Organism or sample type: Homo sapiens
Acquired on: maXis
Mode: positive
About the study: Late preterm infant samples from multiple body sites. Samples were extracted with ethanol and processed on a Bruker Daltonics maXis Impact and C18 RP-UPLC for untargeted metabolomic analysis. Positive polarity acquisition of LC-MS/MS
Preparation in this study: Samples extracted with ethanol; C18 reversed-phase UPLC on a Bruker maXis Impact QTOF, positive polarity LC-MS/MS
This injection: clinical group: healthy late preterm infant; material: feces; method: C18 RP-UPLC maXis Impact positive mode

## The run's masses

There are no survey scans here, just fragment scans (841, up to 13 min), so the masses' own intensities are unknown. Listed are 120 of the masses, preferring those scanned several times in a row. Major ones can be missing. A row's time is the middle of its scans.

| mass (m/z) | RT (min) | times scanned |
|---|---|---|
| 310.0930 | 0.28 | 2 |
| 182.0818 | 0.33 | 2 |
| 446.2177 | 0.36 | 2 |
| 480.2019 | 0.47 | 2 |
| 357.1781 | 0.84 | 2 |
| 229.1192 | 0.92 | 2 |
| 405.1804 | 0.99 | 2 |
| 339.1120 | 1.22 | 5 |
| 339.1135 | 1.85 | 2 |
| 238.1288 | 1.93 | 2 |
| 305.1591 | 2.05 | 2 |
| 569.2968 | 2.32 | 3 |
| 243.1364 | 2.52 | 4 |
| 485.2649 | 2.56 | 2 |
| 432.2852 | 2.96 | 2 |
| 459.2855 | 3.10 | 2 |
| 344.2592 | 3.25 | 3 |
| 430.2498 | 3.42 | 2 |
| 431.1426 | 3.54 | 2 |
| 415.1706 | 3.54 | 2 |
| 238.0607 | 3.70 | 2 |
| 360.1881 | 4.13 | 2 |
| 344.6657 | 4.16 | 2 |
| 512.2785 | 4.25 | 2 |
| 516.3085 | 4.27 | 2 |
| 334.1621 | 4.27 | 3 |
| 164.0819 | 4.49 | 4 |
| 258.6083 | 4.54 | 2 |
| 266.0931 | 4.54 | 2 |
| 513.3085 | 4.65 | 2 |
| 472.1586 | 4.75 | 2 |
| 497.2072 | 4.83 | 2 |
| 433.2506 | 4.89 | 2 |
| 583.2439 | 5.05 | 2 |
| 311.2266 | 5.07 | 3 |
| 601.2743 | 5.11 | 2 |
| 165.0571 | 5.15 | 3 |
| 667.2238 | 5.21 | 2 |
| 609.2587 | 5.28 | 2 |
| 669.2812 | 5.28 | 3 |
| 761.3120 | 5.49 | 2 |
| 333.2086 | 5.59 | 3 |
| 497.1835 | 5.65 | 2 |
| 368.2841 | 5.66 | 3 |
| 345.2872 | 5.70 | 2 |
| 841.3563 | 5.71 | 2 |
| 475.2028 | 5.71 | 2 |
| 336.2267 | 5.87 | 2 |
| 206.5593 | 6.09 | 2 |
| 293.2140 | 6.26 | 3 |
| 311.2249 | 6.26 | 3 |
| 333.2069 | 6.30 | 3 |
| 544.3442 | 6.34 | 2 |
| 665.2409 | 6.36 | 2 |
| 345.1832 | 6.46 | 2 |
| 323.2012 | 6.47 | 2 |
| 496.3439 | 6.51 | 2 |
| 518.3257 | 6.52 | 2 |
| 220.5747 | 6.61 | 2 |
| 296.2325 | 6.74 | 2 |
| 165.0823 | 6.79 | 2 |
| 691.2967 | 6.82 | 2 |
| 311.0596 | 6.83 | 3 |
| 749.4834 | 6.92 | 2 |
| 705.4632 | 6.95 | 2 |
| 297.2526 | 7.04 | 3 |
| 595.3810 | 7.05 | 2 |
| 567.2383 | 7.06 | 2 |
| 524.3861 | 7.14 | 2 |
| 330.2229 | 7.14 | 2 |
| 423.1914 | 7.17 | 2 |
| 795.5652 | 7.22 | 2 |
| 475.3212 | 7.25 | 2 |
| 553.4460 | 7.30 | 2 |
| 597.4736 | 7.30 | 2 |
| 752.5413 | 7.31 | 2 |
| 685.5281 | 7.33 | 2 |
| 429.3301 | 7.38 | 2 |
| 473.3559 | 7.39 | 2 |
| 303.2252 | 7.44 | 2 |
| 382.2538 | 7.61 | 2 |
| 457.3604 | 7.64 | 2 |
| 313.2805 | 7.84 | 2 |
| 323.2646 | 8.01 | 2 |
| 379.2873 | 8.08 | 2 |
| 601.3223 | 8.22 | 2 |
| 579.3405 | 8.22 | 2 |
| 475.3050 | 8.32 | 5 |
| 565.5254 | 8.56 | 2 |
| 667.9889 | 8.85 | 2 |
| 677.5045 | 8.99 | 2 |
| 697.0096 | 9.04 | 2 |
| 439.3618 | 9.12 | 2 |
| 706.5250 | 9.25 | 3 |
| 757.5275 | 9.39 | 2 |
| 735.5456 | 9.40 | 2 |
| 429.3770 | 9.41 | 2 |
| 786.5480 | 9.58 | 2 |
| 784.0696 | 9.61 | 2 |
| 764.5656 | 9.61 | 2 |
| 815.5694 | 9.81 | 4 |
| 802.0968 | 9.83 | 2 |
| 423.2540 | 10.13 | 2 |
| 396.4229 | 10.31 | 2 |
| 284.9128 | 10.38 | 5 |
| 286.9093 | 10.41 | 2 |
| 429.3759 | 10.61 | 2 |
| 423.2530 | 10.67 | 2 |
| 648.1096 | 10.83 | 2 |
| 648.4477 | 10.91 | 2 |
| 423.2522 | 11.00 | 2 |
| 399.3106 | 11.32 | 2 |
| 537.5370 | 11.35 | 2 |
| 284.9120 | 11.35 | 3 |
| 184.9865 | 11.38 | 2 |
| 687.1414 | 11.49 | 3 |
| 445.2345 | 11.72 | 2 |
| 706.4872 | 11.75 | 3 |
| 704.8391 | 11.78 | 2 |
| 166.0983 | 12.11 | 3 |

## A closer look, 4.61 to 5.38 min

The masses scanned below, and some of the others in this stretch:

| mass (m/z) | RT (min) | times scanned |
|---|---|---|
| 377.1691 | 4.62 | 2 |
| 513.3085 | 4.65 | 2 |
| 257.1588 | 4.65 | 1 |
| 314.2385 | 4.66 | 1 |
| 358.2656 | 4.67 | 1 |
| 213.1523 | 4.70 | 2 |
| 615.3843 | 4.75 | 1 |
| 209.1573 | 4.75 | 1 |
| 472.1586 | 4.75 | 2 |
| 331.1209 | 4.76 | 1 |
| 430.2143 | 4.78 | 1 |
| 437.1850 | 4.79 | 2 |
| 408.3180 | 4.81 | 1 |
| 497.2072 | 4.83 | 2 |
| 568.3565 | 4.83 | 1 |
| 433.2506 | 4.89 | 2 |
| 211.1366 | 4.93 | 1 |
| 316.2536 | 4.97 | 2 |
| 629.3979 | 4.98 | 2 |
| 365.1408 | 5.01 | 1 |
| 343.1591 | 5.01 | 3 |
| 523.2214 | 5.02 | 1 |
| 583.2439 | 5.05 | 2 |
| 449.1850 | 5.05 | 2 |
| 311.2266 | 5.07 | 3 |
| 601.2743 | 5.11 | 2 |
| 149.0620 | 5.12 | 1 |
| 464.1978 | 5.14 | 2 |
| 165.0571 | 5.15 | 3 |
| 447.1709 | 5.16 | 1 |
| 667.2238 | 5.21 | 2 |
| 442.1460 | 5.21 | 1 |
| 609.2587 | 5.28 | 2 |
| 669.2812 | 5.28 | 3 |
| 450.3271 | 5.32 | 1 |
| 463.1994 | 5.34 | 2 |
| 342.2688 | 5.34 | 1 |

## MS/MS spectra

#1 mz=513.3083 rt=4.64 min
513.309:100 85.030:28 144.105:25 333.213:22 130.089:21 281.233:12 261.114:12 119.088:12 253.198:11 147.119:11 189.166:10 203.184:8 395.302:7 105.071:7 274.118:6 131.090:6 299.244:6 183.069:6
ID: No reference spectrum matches. No confident formula. Low-mass fragments fit 85.030 C4H5O2+.

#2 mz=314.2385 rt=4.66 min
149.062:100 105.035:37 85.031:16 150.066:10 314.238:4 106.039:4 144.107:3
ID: Likely formula C18H32O4 ([M+H]+, ion C18H33O4+). The selected precursor is its M+1 isotope peak. Confidence 0.76.

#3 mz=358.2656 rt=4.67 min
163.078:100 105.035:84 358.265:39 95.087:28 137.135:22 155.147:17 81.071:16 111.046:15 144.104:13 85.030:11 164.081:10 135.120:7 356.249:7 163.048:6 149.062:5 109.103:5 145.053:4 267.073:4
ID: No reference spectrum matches. No confident formula. Low-mass fragments fit 137.135 C10H17+, 95.087 C7H11+, 85.030 C4H5O2+.

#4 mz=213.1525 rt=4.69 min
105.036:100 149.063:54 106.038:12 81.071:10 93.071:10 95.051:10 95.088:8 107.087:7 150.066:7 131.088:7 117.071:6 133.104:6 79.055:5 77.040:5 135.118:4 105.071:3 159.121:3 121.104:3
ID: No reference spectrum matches. No confident formula. Low-mass fragments fit 107.087 C8H11+, 95.088 C7H11+, 95.051 C6H7O+, 93.071 C7H9+.

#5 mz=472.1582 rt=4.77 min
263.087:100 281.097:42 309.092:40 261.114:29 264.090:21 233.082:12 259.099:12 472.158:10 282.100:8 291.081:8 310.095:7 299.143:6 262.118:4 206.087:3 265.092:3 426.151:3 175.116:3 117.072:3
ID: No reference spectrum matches. Candidate ion formulas, none certain: C19H26N3O11+ 0.21.

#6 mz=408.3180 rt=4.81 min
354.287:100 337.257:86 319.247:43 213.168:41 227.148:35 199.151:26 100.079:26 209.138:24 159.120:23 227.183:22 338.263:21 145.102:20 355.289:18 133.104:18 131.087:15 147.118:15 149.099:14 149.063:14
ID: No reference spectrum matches. No confident formula. Neutral losses: 3 H2O to 354.287.

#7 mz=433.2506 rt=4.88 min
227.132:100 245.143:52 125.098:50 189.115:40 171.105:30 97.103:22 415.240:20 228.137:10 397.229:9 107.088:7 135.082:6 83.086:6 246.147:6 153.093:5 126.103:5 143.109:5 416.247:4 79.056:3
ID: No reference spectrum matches. No confident formula. Neutral losses: H2O to 415.240. Low-mass fragments fit 107.088 C8H11+, 97.103 C7H13+, 83.086 C6H11+.

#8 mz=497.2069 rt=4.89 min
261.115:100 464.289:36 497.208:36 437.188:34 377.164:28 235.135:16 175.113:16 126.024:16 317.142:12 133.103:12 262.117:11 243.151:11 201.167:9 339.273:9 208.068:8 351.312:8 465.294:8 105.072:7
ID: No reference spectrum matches. No confident formula. Neutral losses: C2H4O2 to 437.188, C6H12O6 to 317.142.

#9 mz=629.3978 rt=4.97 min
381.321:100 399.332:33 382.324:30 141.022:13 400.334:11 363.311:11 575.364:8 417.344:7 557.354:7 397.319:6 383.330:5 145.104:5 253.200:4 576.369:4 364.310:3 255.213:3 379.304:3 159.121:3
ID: Likely formula C33H56O11 ([M+H]+, ion C33H57O11+).

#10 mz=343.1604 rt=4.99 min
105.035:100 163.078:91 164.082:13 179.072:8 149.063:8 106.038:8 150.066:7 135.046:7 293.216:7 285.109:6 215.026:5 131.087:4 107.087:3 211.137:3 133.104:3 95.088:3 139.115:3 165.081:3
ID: Ion formula probably C20H24ClN2O+. This scan alone may not settle the call. Confidence 0.67.
Peaks: m/z 105.035 C7H5O+ | m/z 131.087 C10H11+ | m/z 215.026 C13H8ClO+ | m/z 285.109 C18H18ClO+ (C2H6N2 lost)

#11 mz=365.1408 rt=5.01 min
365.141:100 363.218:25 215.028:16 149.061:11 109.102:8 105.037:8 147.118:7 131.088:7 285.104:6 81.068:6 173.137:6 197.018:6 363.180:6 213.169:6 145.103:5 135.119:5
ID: Ion formula probably C20H22NaO5+. Another ion of the same compound would help confirm this.

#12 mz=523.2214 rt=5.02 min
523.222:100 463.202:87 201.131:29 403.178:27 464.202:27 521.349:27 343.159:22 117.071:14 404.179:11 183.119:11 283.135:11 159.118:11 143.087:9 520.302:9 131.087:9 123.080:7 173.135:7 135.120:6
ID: Likely formula C24H36O11 ([M+Na]+, ion C24H36NaO11+). Confidence 0.89.
Peaks: m/z 117.071 C9H9+ | m/z 131.087 C10H11+ | m/z 143.087 C11H11+ | m/z 159.118 C12H15+ | m/z 173.135 C13H17+ | m/z 183.119 C14H15+ | m/z 201.131 C14H17O+ | m/z 343.159 C13H27O10+ | m/z 523.222 C24H36NaO11+ (precursor)

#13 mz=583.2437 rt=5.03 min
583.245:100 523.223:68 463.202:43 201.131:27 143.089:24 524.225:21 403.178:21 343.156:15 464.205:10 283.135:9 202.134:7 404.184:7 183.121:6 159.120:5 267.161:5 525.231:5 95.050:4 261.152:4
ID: Ion formula probably C26H40NaO13+. This scan alone may not settle the call. Confidence 0.71.
Peaks: m/z 95.050 C6H7O+ | m/z 201.131 C14H17O+ | m/z 261.152 C16H21O3+ | m/z 343.156 C18H24NaO5+ | m/z 403.178 C20H28NaO7+ | m/z 583.245 C26H40NaO13+ (precursor)

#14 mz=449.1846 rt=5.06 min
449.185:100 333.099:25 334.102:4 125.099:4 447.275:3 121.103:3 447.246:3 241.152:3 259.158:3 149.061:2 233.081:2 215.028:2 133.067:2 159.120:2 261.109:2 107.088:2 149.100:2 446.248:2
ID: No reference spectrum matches. No confident formula. Low-mass fragments fit 125.099 C8H13O+, 121.103 C9H13+, 107.088 C8H11+.

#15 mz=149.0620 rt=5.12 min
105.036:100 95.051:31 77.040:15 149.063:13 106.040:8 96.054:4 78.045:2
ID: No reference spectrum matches. Candidate ion formulas, none certain: C6H13O2S+ 0.38.

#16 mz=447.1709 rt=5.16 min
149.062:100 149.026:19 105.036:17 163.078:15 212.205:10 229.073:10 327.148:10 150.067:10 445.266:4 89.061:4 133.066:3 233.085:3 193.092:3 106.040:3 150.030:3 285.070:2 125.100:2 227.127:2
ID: Ion formula probably C23H27O9+. Another ion of the same compound would help confirm this. Confidence 0.86.
Peaks: m/z 105.036 C7H5O+ | m/z 149.026 C8H5O3+ | m/z 149.062 C9H9O2+ | m/z 163.078 C10H11O2+ | m/z 229.073 C10H13O6+ | m/z 327.148 C16H23O7+

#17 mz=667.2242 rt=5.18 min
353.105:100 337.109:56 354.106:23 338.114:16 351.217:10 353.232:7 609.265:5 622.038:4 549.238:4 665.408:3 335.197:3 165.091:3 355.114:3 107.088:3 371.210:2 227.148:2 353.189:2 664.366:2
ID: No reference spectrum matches. Candidate ion formulas, none certain: C31H39O16+ 0.59; C29H40NaO16+ 0.10. Top candidate: [M+H]+ of C31H38O16. If C31H39O16+: fragment formulas: 353.105 C20H17O6+, 337.109 C20H17O5+.

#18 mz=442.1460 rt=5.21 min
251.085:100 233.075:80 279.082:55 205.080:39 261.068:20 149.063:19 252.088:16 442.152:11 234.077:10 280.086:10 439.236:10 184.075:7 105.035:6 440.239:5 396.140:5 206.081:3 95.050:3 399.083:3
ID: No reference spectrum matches. Candidate ion formulas, none certain: C22H24N3O5S+ 0.28.

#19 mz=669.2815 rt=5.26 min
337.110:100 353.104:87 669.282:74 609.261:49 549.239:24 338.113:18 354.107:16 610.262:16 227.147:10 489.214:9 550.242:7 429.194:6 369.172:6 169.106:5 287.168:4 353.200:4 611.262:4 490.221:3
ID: Ion formula probably C30H46NaO15+. Confidence 0.69.
Peaks: m/z 227.147 C16H19O+ | m/z 369.172 C20H26NaO5+ | m/z 429.194 C22H30NaO7+ | m/z 489.214 C24H34NaO9+ | m/z 669.282 C30H46NaO15+ (precursor)

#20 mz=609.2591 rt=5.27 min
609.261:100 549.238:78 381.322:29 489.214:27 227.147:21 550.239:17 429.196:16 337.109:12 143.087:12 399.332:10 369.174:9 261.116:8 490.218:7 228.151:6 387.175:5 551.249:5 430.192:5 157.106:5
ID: Likely formula C28H42O13 ([M+Na]+, ion C28H42NaO13+). This scan alone may not settle the call. Confidence 0.89.
Peaks: m/z 143.087 C11H11+ | m/z 227.147 C16H19O+ | m/z 261.116 C15H17O4+ | m/z 337.109 C11H22NaO10+ | m/z 609.261 C28H42NaO13+ (precursor)

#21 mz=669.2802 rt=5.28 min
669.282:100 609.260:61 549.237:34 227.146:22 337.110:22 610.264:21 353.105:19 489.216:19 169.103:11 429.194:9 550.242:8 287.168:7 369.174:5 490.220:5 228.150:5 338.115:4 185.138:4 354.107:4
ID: Ion formula probably C30H46NaO15+. Confidence 0.69.
Peaks: m/z 169.103 C13H13+ | m/z 227.146 C16H19O+ | m/z 287.168 C18H23O3+ | m/z 429.194 C22H30NaO7+ | m/z 489.216 C24H34NaO9+ | m/z 669.282 C30H46NaO15+ (precursor)

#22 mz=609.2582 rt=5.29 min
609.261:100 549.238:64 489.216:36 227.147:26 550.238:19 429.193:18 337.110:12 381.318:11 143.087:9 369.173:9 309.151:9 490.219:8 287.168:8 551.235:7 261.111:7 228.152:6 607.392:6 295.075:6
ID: Likely formula C28H42O13 ([M+Na]+, ion C28H42NaO13+). This scan alone may not settle the call. Confidence 0.89.
Peaks: m/z 143.087 C11H11+ | m/z 227.147 C16H19O+ | m/z 287.168 C18H23O3+ | m/z 337.110 C11H22NaO10+ | m/z 369.173 C20H26NaO5+ | m/z 429.193 C22H30NaO7+ | m/z 609.261 C28H42NaO13+ (precursor)

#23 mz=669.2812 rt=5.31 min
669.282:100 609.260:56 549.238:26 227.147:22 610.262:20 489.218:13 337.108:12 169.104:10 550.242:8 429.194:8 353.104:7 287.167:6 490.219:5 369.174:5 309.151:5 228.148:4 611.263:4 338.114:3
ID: Ion formula probably C30H46NaO15+. Confidence 0.69.
Peaks: m/z 169.104 C13H13+ | m/z 227.147 C16H19O+ | m/z 429.194 C22H30NaO7+ | m/z 669.282 C30H46NaO15+ (precursor)

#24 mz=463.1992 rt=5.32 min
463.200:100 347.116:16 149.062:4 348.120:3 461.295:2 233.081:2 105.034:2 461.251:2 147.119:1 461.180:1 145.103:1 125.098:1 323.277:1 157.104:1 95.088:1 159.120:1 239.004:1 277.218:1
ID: Likely formula C22H32O9 ([M+Na]+, ion C22H32NaO9+). This scan alone may not settle the call. Confidence 0.71.
Peaks: m/z 105.034 C7H5O+ | m/z 125.098 C8H13O+ | m/z 145.103 C11H13+ | m/z 147.119 C11H15+ | m/z 149.062 C9H9O2+ | m/z 347.116 C16H20NaO7+ | m/z 463.200 C22H32NaO9+ (precursor)

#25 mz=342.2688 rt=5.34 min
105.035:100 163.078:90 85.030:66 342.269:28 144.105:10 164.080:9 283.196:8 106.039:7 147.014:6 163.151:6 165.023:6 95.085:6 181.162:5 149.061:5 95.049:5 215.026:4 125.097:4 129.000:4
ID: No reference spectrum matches. No confident formula. Low-mass fragments fit 163.151 C12H19+, 144.105 C7H14NO2+, 85.030 C4H5O2+.

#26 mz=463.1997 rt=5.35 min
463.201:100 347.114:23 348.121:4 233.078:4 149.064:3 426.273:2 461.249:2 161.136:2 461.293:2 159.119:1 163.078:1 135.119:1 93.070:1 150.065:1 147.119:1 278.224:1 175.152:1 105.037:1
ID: Likely formula C22H32O9 ([M+Na]+, ion C22H32NaO9+). This scan alone may not settle the call. Confidence 0.71.
Peaks: m/z 93.070 C7H9+ | m/z 135.119 C10H15+ | m/z 147.119 C11H15+ | m/z 159.119 C12H15+ | m/z 163.078 C10H11O2+ | m/z 233.078 C11H14NaO4+ | m/z 347.114 C16H20NaO7+ | m/z 463.201 C22H32NaO9+ (precursor)

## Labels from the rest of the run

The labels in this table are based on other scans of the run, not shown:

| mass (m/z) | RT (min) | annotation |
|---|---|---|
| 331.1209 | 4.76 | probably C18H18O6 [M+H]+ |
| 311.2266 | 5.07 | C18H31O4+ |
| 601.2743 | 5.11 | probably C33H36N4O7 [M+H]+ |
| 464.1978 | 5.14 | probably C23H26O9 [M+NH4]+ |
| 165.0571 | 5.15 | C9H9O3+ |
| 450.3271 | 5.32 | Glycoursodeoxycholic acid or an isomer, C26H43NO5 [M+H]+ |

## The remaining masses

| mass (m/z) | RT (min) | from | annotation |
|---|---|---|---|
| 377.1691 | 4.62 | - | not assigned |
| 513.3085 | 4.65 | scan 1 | not assigned |
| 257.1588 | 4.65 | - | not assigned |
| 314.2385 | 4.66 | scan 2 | perhaps an isotope peak of C18H33O4+ |
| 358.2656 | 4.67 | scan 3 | not assigned |
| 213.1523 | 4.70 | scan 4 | not assigned |
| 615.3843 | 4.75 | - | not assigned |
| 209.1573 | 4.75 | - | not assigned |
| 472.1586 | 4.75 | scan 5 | not assigned |
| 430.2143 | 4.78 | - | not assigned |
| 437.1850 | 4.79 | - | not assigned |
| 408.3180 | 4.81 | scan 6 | not assigned |
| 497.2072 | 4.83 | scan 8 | not assigned |
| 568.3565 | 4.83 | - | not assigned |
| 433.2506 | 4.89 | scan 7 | not assigned |
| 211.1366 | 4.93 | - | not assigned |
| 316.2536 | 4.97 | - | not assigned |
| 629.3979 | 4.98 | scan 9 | probably C33H56O11 [M+H]+ |
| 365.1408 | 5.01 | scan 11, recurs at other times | tentatively C20H22NaO5+ (perhaps background, or a peak's tail) |
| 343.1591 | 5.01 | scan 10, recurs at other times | tentatively C20H24ClN2O+ (perhaps background, or a peak's tail) |
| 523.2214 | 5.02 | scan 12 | probably C24H36O11 [M+Na]+ |
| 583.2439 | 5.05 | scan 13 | tentatively C26H40NaO13+ |
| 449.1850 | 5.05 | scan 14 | not assigned |
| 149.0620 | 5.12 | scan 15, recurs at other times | not assigned (perhaps background, or a peak's tail) |
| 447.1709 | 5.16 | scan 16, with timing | probably [M+H]+ of the molecule that gives 464.1978 (C23H26O9) |
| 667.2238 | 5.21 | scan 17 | not assigned |
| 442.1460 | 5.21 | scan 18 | not assigned |
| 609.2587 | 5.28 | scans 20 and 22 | probably C28H42O13 [M+Na]+ |
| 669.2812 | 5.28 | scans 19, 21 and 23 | tentatively C30H46NaO15+ |
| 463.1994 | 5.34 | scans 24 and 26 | probably C22H32O9 [M+Na]+ |
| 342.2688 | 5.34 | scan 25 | not assigned |

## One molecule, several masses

- At 5.14 min, 2 masses probably come from one molecule, C23H26O9: 464.1978 [M+NH4]+ and 447.1709 [M+H]+.